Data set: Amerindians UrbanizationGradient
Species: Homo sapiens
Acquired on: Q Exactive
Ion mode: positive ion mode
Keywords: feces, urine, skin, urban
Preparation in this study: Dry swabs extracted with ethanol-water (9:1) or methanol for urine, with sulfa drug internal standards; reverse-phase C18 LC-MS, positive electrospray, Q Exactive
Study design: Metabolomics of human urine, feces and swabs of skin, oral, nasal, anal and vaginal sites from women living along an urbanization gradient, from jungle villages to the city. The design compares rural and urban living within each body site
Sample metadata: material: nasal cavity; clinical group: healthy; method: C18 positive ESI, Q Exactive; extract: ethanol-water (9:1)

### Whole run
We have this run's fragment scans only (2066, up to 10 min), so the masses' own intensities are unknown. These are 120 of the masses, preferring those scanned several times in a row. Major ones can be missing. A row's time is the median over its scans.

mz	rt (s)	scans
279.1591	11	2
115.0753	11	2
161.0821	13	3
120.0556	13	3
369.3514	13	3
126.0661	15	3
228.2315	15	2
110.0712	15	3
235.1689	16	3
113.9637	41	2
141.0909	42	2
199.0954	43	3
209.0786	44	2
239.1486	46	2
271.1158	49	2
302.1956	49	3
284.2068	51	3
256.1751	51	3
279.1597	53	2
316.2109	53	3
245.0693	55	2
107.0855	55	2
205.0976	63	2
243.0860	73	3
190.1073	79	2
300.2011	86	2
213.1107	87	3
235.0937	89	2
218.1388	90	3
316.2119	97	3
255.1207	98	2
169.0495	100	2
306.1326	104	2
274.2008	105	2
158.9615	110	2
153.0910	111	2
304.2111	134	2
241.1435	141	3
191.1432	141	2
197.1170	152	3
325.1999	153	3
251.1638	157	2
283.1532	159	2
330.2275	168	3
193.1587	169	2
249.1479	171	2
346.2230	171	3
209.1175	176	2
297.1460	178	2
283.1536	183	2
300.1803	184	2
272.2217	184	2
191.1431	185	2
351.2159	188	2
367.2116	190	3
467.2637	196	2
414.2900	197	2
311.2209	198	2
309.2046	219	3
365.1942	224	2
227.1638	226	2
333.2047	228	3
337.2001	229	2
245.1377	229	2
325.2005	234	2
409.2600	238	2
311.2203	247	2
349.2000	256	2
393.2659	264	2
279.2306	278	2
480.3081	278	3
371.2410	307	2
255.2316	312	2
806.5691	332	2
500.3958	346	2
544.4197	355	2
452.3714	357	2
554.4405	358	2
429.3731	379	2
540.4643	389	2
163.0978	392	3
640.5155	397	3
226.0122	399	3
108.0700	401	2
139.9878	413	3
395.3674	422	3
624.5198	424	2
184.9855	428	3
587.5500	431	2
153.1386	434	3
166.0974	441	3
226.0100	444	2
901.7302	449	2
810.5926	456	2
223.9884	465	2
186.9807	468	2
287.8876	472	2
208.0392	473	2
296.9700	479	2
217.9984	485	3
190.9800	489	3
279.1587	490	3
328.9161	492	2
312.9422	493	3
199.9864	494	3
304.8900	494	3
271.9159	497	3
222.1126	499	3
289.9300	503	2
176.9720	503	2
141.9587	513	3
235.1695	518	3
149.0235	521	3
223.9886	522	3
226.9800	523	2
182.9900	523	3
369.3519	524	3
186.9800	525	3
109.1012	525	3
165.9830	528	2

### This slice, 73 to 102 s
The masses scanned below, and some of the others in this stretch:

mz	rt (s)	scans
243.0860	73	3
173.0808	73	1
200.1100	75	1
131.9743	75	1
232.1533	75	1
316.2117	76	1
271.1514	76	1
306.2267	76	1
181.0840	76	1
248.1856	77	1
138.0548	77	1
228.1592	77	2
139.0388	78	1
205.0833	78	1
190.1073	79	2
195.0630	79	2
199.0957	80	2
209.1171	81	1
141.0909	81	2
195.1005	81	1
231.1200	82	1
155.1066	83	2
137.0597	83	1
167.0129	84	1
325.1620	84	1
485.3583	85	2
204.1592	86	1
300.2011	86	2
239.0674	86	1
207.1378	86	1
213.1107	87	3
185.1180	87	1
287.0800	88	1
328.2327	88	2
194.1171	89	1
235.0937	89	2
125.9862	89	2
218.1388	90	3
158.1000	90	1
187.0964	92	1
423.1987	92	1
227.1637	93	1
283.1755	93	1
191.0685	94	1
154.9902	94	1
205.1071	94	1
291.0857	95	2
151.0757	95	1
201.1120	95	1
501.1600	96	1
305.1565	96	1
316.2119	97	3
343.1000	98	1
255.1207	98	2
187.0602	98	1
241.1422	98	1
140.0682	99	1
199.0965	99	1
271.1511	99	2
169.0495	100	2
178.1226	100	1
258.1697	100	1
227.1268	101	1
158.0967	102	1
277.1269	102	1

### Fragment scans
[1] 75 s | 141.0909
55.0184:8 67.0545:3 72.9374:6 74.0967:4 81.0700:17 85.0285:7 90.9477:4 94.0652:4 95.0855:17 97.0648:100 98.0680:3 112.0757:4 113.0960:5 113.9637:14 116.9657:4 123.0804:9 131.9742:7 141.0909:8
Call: Composition C8H13O2+; not identified further.
Peak formulas, by exact mass: m/z 55.0184 C3H3O+ (loss of C5H10O); m/z 81.0700 C6H9+ (loss of C2H4O2); m/z 85.0285 C4H5O2+ (loss of C4H8); m/z 95.0855 C7H11+ (loss of CH2O2); m/z 97.0648 C6H9O+ (loss of C2H4O); m/z 113.0960 C7H13O+ (loss of CO); m/z 141.0909 precursor
Structure candidates for C8H12O2 [M+H]+, most likely first: ethenyl hex-2-enoate, C=COC(=O)C=CCCC, p=23%; 6-ethenoxyhex-1-en-3-one, C=COCCCC(=O)C=C, p=7%; CCCC=CC(=O)CC=O (in silico), p=5%; 5-oxooct-6-enal, CC=CC(=O)CCCC=O, p=4%; ethenyl 4-methylpent-2-enoate, C=COC(=O)C=CC(C)C, p=4%; other, p=57%

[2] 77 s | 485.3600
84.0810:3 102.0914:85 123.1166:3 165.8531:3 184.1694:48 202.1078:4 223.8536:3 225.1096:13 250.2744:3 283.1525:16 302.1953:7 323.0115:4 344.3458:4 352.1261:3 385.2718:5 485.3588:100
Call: Tentatively CC1(C)CC(OC(=O)CCC(=O)OC2CC(C)(C)N(CCO)C(C)(C)C2)CC(C)(C)N1CCO or a related isomer (C26H48N2O6, [M+H]+).
Peak formulas, by exact mass: m/z 102.0914 C5H12NO+; m/z 123.1166 C9H15+; m/z 184.1694 C11H22NO+; m/z 202.1078 C9H16NO4+; m/z 225.1096 C7H17N2O6+; m/z 283.1525 C15H23O5+; m/z 302.1953 C15H28NO5+; m/z 485.3588 precursor
Structure candidates for C26H48N2O6 [M+H]+, most likely first: CC1(C)CC(OC(=O)CCC(=O)OC2CC(C)(C)N(CCO)C(C)(C)C2)CC(C)(C)N1CCO, p=39%; CCON1C(C)(C)CC(OC(=O)CCC(=O)OC2CC(C)(C)N(OCC)C(C)(C)C2)CC1(C)C, p=6%; other, p=55%

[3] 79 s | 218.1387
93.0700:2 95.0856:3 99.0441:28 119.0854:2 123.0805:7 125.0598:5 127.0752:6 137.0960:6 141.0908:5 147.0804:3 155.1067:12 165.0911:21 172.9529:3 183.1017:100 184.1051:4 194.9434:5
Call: Likely formula C10H16O4 ([M+NH4]+, ion C10H20NO4+).
Peak formulas, by exact mass: m/z 99.0441 C5H7O2+; m/z 125.0598 C7H9O2+; m/z 127.0752 C7H11O2+ (loss of C3H9NO2); m/z 137.0960 C9H13O+; m/z 141.0908 C8H13O2+ (loss of C2H7NO2); m/z 155.1067 C9H15O2+ (loss of CH5NO2); m/z 165.0911 C10H13O2+ (loss of 2 H2O + NH3); m/z 183.1017 C10H15O3+ (loss of H2O + NH3)
Structure candidates for C10H16O4 [M+NH4]+, most likely first: 6,9-dioxo-decanoic acid, CC(=O)CCC(=O)CCCCC(=O)O, p=18%; other, p=82%

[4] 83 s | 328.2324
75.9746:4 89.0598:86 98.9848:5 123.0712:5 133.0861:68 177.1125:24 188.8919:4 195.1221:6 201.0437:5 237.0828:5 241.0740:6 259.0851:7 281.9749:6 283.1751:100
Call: Tentatively CCOCCOCCOCCOCCOCCOCCO (C14H30O7, [M+NH4]+).
Peak formulas, by exact mass: m/z 89.0598 C4H9O2+; m/z 177.1125 C8H17O4+; m/z 195.1221 C8H19O5+; m/z 283.1751 C12H27O7+ (loss of C2H7N)
Structure candidates for C14H30O7 [M+NH4]+, most likely first: CCOCCOCCOCCOCCOCCOCCO, p=62%; other, p=38%

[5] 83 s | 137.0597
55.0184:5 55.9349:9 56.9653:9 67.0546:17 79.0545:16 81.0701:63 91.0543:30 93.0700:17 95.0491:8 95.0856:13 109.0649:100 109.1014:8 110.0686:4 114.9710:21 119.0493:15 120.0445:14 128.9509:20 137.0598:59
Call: Composition C8H9O2+; not identified further.
Peak formulas, by exact mass: m/z 55.0184 C3H3O+ (loss of C5H6O); m/z 67.0546 C5H7+ (loss of C3H2O2); m/z 79.0545 C6H7+ (loss of C2H2O2); m/z 81.0701 C6H9+ (loss of C2O2); m/z 91.0543 C7H7+ (loss of CH2O2); m/z 93.0700 C7H9+ (loss of CO2); m/z 95.0491 C6H7O+ (loss of C2H2O); m/z 109.0649 C7H9O+ (loss of CO); m/z 119.0493 C8H7O+ (loss of H2O); m/z 137.0598 precursor

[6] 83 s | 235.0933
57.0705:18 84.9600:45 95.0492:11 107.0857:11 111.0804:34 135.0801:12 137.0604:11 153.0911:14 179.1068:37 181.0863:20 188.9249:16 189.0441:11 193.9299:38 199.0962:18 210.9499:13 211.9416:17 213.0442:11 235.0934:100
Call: Likely formula C11H16O4 ([M+Na]+, ion C11H16NaO4+). This scan alone may not settle the call.
Peak formulas, by exact mass: m/z 57.0705 C4H9+; m/z 95.0492 C6H7O+; m/z 107.0857 C8H11+; m/z 111.0804 C7H11O+; m/z 135.0801 C9H11O+; m/z 137.0604 C8H9O2+ (loss of C3H7NaO2); m/z 153.0911 C9H13O2+ (loss of C2H3NaO2); m/z 181.0863 C10H13O3+ (loss of CH3NaO); m/z 199.0962 C10H15O4+ (loss of CHNa); m/z 235.0934 precursor

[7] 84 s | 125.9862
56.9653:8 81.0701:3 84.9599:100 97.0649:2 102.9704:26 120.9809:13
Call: Reads as calcium adduct ion (CaC3H4NO2+).

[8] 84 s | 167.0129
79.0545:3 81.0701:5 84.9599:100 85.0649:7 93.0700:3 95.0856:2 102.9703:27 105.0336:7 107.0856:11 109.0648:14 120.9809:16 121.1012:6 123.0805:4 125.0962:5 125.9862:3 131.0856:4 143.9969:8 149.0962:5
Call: Likely inorganic or metal-containing ion.

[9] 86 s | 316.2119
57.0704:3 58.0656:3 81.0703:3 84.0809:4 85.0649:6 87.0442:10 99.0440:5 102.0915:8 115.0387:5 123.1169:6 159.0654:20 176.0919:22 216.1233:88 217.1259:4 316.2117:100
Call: Tentatively COC(=O)CCC(=O)OCCN1C(C)(C)CC(O)CC1(C)C (C16H29NO5, [M+H]+).
Peak formulas, by exact mass: m/z 84.0809 C5H10N+; m/z 85.0649 C5H9O+; m/z 87.0442 C4H7O2+; m/z 99.0440 C5H7O2+; m/z 102.0915 C5H12NO+; m/z 115.0387 C5H7O3+; m/z 123.1169 C9H15+; m/z 159.0654 C7H11O4+; m/z 176.0919 C7H14NO4+; m/z 216.1233 C10H18NO4+; m/z 316.2117 precursor
Structure candidates for C16H29NO5 [M+H]+, most likely first: COC(=O)CCC(=O)OCCN1C(C)(C)CC(O)CC1(C)C, p=65%; C=C(CC(=O)OC)OOCCN1C(C)(C)CC(O)CC1(C)C, p=6%; COC(=O)CCC(=O)OCCN1C(C)(C)CCC(O)C1(C)C, p=3%; other, p=26%

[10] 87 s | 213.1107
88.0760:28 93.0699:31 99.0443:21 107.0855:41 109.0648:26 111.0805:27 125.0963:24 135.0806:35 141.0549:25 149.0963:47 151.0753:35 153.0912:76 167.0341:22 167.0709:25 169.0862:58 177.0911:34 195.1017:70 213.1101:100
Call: Appears at about the same time as scan 6, and the two masses fit one molecule, C11H16O4, as [M+Na]+ there and [M+H]+ here. From this scan alone: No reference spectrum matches. Formula: undetermined. Small ions: 107.0855 C8H11+, 93.0699 C7H9+, 88.0760 C4H10NO+.

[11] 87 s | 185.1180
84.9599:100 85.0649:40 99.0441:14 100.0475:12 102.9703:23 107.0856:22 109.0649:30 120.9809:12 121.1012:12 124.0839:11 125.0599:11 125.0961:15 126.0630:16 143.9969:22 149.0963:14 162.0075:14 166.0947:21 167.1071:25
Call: Likely formula C10H16O3 ([M+H]+, ion C10H17O3+). Some main peaks are unassigned, so the spectrum may be mixed.

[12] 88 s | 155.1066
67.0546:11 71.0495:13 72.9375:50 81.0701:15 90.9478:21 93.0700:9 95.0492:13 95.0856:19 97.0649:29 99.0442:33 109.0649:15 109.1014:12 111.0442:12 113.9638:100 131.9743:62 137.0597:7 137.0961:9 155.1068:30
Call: Likely formula C9H14O2 ([M+H]+, ion C9H15O2+). Some main peaks are unassigned, so the spectrum may be mixed.

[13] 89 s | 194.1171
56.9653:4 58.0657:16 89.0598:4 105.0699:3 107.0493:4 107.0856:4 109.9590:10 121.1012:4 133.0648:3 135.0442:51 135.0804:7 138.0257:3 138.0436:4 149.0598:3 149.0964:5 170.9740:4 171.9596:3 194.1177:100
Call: Composition C11H16NO2+; not identified further.
Peak formulas, by exact mass: m/z 58.0657 C3H8N+; m/z 105.0699 C8H9+ (loss of C3H7NO2); m/z 107.0493 C7H7O+ (loss of C4H9NO); m/z 107.0856 C8H11+ (loss of C3H5NO2); m/z 133.0648 C9H9O+ (loss of C2H7NO); m/z 135.0442 C8H7O2+ (loss of C3H9N); m/z 135.0804 C9H11O+ (loss of C2H5NO); m/z 149.0598 C9H9O2+ (loss of C2H7N); m/z 149.0964 C10H13O+ (loss of CH3NO); m/z 194.1177 precursor

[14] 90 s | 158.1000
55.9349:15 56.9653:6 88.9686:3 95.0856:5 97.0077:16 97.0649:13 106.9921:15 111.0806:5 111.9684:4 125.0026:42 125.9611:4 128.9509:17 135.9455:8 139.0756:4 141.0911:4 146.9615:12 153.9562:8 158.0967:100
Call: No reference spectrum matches. Formula: undetermined. Small ions: 95.0856 C7H11+.

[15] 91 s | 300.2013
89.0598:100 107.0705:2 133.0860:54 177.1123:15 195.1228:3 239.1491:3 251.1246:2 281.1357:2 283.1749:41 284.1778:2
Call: C12H26O7, seen as [M+NH4]+; assigned to Hexaethylene glycol, OCCOCCOCCOCCOCCOCCO. Class: Organooxygen compounds.
Peak formulas, by exact mass: m/z 89.0598 C4H9O2+ (*CCOCCO); m/z 283.1749 C12H27O7+ (loss of NH3)
Structure candidates for C12H26O7 [M+NH4]+, most likely first: Hexaethylene glycol, OCCOCCOCCOCCOCCOCCO, p=95%; other, p=5%

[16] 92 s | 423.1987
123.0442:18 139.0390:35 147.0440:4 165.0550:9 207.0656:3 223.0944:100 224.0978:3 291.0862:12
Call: This mass peaks at the same time as that of scan 3, and the two masses fit one molecule, C10H16O4, as [M+NH4]+ there and [2M+Na]+ here. The ion is then C20H32NaO8+.
Peak formulas, by exact mass: m/z 123.0442 C7H7O2+; m/z 139.0390 C7H7O3+; m/z 147.0440 C9H7O2+; m/z 165.0550 C9H9O3+; m/z 223.0944 C10H16NaO4+; m/z 291.0862 C13H16NaO6+

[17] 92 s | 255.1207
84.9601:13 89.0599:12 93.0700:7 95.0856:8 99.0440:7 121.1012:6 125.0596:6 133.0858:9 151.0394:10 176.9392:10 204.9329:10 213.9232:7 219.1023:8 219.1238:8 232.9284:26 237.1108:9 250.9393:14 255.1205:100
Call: Likely formula C11H20O5 ([M+Na]+, ion C11H20NaO5+).
Peak formulas, by exact mass: m/z 89.0599 C4H9O2+; m/z 93.0700 C7H9+; m/z 95.0856 C7H11+; m/z 99.0440 C5H7O2+; m/z 125.0596 C7H9O2+; m/z 219.1238 C10H19O5+ (loss of CHNa); m/z 237.1108 C11H18NaO4+ (loss of H2O); m/z 255.1205 precursor

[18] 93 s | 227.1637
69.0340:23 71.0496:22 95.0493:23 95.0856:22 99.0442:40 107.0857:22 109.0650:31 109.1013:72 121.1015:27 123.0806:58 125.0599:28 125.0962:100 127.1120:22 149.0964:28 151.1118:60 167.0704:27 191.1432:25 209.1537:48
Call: Composition C13H23O3+; not identified further.
Peak formulas, by exact mass: m/z 69.0340 C4H5O+; m/z 71.0496 C4H7O+; m/z 95.0493 C6H7O+; m/z 95.0856 C7H11+; m/z 99.0442 C5H7O2+; m/z 107.0857 C8H11+; m/z 109.0650 C7H9O+; m/z 109.1013 C8H13+; m/z 125.0599 C7H9O2+; m/z 127.1120 C8H15O+; m/z 149.0964 C10H13O+; m/z 151.1118 C10H15O+ (loss of C3H8O2); m/z 191.1432 C13H19O+ (loss of 2 H2O); m/z 209.1537 C13H21O2+ (loss of H2O)

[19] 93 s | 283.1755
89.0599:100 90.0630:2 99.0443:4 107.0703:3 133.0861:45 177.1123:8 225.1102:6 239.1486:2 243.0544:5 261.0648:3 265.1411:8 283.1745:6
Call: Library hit: Hexaethylene glycol; C12H26O7; [M+H]+; OCCOCCOCCOCCOCCOCCO.
Peak formulas, by exact mass: m/z 89.0599 C4H9O2+ (*CCOCCO); m/z 177.1123 C8H17O4+ (*CCOCCOCCOCCO); m/z 239.1486 C10H23O6+ (loss of C2H4O); m/z 283.1745 precursor

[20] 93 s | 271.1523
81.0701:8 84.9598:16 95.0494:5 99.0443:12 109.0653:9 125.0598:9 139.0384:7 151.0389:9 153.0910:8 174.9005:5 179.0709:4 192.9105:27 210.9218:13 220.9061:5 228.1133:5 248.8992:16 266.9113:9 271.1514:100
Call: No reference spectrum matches. Formula: undetermined. Small ions: 81.0701 C6H9+.

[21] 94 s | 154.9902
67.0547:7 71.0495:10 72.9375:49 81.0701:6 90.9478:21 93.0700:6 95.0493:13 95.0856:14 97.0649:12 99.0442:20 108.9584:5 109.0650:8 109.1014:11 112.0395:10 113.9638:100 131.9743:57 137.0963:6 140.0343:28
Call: Reads as iron adduct ion (FeC4H7N2O+).

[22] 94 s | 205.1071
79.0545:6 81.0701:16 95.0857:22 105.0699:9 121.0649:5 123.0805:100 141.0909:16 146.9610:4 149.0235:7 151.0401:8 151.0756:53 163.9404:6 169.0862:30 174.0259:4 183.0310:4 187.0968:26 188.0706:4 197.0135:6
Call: Likely formula C9H16O5 ([M+H]+, ion C9H17O5+).
Peak formulas, by exact mass: m/z 79.0545 C6H7+; m/z 81.0701 C6H9+; m/z 95.0857 C7H11+; m/z 105.0699 C8H9+; m/z 121.0649 C8H9O+; m/z 141.0909 C8H13O2+ (loss of CH2O2 + H2O); m/z 151.0756 C9H11O2+ (loss of 3 H2O); m/z 169.0862 C9H13O3+ (loss of 2 H2O); m/z 187.0968 C9H15O4+ (loss of H2O)

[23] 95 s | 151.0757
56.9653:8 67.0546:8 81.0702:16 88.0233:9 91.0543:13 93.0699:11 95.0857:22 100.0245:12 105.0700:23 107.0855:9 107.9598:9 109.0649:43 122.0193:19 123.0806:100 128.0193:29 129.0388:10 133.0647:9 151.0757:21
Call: Composition C9H11O2+; not identified further.
Peak formulas, by exact mass: m/z 67.0546 C5H7+ (loss of C4H4O2); m/z 81.0702 C6H9+ (loss of C3H2O2); m/z 91.0543 C7H7+ (loss of C2H4O2); m/z 93.0699 C7H9+ (loss of C2H2O2); m/z 95.0857 C7H11+ (loss of C2O2); m/z 105.0700 C8H9+ (loss of CH2O2); m/z 107.0855 C8H11+ (loss of CO2); m/z 109.0649 C7H9O+ (loss of C2H2O); m/z 133.0647 C9H9O+ (loss of H2O); m/z 151.0757 precursor

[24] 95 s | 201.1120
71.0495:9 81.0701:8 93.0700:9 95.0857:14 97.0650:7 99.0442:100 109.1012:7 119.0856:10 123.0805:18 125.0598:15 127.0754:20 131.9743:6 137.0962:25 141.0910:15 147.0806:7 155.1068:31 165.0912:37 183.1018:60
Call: Composition C10H17O4+; not identified further.
Peak formulas, by exact mass: m/z 71.0495 C4H7O+; m/z 81.0701 C6H9+; m/z 93.0700 C7H9+; m/z 95.0857 C7H11+; m/z 97.0650 C6H9O+; m/z 99.0442 C5H7O2+; m/z 109.1012 C8H13+ (loss of C2H4O4); m/z 119.0856 C9H11+; m/z 125.0598 C7H9O2+ (loss of C3H8O2); m/z 127.0754 C7H11O2+ (loss of C3H6O2); m/z 137.0962 C9H13O+ (loss of CH2O2 + H2O); m/z 141.0910 C8H13O2+ (loss of C2H4O2); m/z 147.0806 C10H11O+ (loss of 3 H2O); m/z 155.1068 C9H15O2+ (loss of CH2O2); m/z 165.0912 C10H13O2+ (loss of 2 H2O); m/z 183.1018 C10H15O3+ (loss of H2O)

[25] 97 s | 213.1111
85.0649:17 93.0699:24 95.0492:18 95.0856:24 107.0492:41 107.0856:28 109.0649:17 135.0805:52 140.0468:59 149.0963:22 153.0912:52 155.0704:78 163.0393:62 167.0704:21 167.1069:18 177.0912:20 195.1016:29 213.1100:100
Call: This mass peaks at the same time as that of scan 6, and together they fit one molecule, C11H16O4, as [M+Na]+ there and [M+H]+ here. From this scan alone: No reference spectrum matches. Formula: undetermined. Neutral losses: H2O to 195.1016, C2H6O to 167.0704, C2H4O2 to 153.0912, CH2O2 + H2O to 149.0963. Small ions: 107.0856 C8H11+, 95.0856 C7H11+, 93.0699 C7H9+.

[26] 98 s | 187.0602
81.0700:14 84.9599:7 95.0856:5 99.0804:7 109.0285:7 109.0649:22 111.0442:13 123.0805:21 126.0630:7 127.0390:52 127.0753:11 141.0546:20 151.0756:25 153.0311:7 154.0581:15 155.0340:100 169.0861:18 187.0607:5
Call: Likely formula C8H10O5 ([M+H]+, ion C8H11O5+).
Peak formulas, by exact mass: m/z 81.0700 C6H9+; m/z 99.0804 C6H11O+ (loss of C2O4); m/z 109.0285 C6H5O2+ (loss of C2H6O3); m/z 109.0649 C7H9O+ (loss of CH2O4); m/z 111.0442 C6H7O2+ (loss of C2H4O3); m/z 127.0390 C6H7O3+ (loss of C2H4O2); m/z 141.0546 C7H9O3+ (loss of CH2O2); m/z 155.0340 C7H7O4+ (loss of CH4O); m/z 187.0607 precursor
Structure candidates for C8H10O5 [M+H]+, most likely first: methyl 2-(3-methoxy-5-oxo-2H-furan-2-yl)acetate, COC(=O)CC1OC(=O)C=C1OC, p=14%; methyl 4-methoxy-2-methyl-5-oxo-2H-furan-3-carboxylate, COC(=O)C1=C(OC)C(=O)OC1C, p=3%; other, p=83%

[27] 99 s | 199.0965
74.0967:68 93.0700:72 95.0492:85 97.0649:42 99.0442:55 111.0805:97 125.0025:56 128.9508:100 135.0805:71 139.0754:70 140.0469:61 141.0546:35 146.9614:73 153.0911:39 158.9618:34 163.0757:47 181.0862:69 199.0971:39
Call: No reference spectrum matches. Formula: undetermined. Neutral losses: H2O to 181.0862, 2 H2O to 163.0757, C2H4O2 to 139.0754, CH2O2 + H2O to 135.0805. Small ions: 93.0700 C7H9+.

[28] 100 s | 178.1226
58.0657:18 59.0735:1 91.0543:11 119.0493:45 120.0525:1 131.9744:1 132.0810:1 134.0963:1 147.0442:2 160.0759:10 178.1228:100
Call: Composition C11H16NO+; not identified further.
Peak formulas, by exact mass: m/z 58.0657 C3H8N+; m/z 91.0543 C7H7+ (loss of C4H9NO); m/z 119.0493 C8H7O+ (loss of C3H9N); m/z 178.1228 precursor
Structure candidates for C11H16NO [M]+, most likely first: (3-formylphenyl)methyl-trimethylazanium, C[N+](C)(C)Cc1cccc(C=O)c1, p=30%; (2-formylphenyl)methyl-trimethylazanium, C[N+](C)(C)Cc1ccccc1C=O, p=27%; trimethyl(phenacyl)azanium, C[N+](C)(C)CC(=O)c1ccccc1, p=16%; (4-formylphenyl)methyl-trimethylazanium, C[N+](C)(C)Cc1ccc(C=O)cc1, p=4%; other, p=23%

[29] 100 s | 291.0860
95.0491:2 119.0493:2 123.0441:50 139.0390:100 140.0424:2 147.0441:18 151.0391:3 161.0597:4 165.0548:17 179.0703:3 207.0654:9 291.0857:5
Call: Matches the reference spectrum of epicatechin. Formula C15H14O6, ion [M+H]+, structure Oc1cc(O)c2c(c1)OC(c1ccc(O)c(O)c1)C(O)C2. Alternative with the same formula: 3`,4,4`,5,7-Pentahydroxyflavan (Oc1cc(O)c2c(c1)OC(c1ccc(O)c(O)c1)CC2O).
Peak formulas, by exact mass: m/z 95.0491 C6H7O+; m/z 119.0493 C8H7O+; m/z 123.0441 C7H7O2+; m/z 139.0390 C7H7O3+; m/z 147.0441 C9H7O2+; m/z 151.0391 C8H7O3+; m/z 161.0597 C10H9O2+; m/z 165.0548 C9H9O3+; m/z 179.0703 C10H11O3+; m/z 207.0654 C11H11O4+ (loss of C4H4O2); m/z 291.0857 precursor

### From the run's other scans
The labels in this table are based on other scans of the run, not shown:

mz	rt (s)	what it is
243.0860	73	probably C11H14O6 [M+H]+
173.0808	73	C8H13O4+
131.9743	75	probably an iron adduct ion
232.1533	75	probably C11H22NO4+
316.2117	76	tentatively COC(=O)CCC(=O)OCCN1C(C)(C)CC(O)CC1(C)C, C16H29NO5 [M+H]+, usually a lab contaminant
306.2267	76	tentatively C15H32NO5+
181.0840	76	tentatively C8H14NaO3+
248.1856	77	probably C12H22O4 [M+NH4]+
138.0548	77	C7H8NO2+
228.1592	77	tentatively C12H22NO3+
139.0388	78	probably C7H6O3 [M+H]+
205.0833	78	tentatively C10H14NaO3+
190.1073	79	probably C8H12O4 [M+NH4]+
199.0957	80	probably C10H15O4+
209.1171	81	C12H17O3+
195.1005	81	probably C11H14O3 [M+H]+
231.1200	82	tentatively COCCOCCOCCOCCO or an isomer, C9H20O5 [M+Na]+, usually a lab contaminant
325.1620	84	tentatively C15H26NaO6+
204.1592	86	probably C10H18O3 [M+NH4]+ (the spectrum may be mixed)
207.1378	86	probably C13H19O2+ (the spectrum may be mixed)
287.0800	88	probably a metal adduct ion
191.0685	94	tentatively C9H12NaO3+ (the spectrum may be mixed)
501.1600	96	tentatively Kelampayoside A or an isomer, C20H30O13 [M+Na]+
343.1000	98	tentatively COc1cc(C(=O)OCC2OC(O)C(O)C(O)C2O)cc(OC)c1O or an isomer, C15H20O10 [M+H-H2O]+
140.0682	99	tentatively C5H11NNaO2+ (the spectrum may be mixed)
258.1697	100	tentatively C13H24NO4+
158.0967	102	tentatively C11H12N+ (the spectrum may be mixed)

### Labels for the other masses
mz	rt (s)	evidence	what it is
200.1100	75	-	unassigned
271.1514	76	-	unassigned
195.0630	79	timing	probably [M+Na]+ of the molecule that gives 190.1073 (C8H12O4)
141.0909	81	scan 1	C8H13O2+
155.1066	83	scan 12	probably C9H14O2 [M+H]+ (the spectrum may be mixed)
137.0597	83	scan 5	C8H9O2+
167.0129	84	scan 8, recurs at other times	probably an inorganic or metal-containing ion (perhaps background, or a peak's tail)
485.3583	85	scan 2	tentatively CC1(C)CC(OC(=O)CCC(=O)OC2CC(C)(C)N(CCO)C(C)(C)C2)CC(C)(C)N1CCO or an isomer, C26H48N2O6 [M+H]+, usually a lab contaminant
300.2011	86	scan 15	Hexaethylene glycol, C12H26O7 [M+NH4]+, usually a lab contaminant
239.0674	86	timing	probably [M+K]+ of the molecule that gives 218.1388 (C10H16O4)
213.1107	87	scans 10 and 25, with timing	probably [M+H]+ of the molecule that gives 235.0937 (C11H16O4)
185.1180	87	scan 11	probably C10H16O3 [M+H]+ (the spectrum may be mixed)
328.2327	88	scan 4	tentatively CCOCCOCCOCCOCCOCCOCCO, C14H30O7 [M+NH4]+, usually a lab contaminant
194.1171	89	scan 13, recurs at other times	C11H16NO2+ (perhaps background, or a peak's tail)
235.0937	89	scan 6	probably C11H16O4 [M+Na]+
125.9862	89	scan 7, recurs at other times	probably a calcium adduct ion (perhaps background, or a peak's tail)
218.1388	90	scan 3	probably C10H16O4 [M+NH4]+
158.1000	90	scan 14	unassigned
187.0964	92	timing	probably [M+H-H2O]+ of the molecule that gives 205.1071 (C9H16O5)
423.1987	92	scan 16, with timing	probably [2M+Na]+ of the molecule that gives 218.1388 (C10H16O4)
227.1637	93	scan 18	C13H23O3+
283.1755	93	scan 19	putatively Hexaethylene glycol, C12H26O7 [M+H]+, usually a lab contaminant
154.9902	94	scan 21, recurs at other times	probably an iron adduct ion (perhaps background, or a peak's tail)
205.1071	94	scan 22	probably C9H16O5 [M+H]+
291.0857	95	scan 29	putatively epicatechin or an isomer, C15H14O6 [M+H]+
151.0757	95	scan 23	C9H11O2+
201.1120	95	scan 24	C10H17O4+
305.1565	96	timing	probably [M+Na]+ of the molecule that gives 283.1755 (putatively Hexaethylene glycol), usually a lab contaminant
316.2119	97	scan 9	tentatively COC(=O)CCC(=O)OCCN1C(C)(C)CC(O)CC1(C)C, C16H29NO5 [M+H]+, usually a lab contaminant
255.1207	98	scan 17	probably C11H20O5 [M+Na]+
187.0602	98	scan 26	probably C8H10O5 [M+H]+
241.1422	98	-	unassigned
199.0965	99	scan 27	unassigned
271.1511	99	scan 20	unassigned
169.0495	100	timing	probably [M+H-H2O]+ of the molecule that gives 187.0602 (C8H10O5)
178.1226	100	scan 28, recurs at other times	C11H16NO+ (perhaps background, or a peak's tail)
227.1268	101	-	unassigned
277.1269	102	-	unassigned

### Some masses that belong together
- At 79 s, 2 masses probably come from one molecule, C8H12O4: 190.1073 [M+NH4]+ and 195.0630 [M+Na]+.
- At 89 s, 2 masses probably come from one molecule, C11H16O4: 235.0937 [M+Na]+ and 213.1107 [M+H]+.
- At 90 s, 3 masses probably come from one molecule, C10H16O4: 218.1388 [M+NH4]+, 239.0674 [M+K]+ and 423.1987 [2M+Na]+.
- At 93 s, 2 masses probably come from one molecule, putatively Hexaethylene glycol (C12H26O7), usually a lab contaminant: 283.1755 [M+H]+ and 305.1565 [M+Na]+.
- At 94 s, 2 masses probably come from one molecule, C9H16O5: 205.1071 [M+H]+ and 187.0964 [M+H-H2O]+.
- At 98 s, 2 masses probably come from one molecule, C8H10O5: 187.0602 [M+H]+ and 169.0495 [M+H-H2O]+.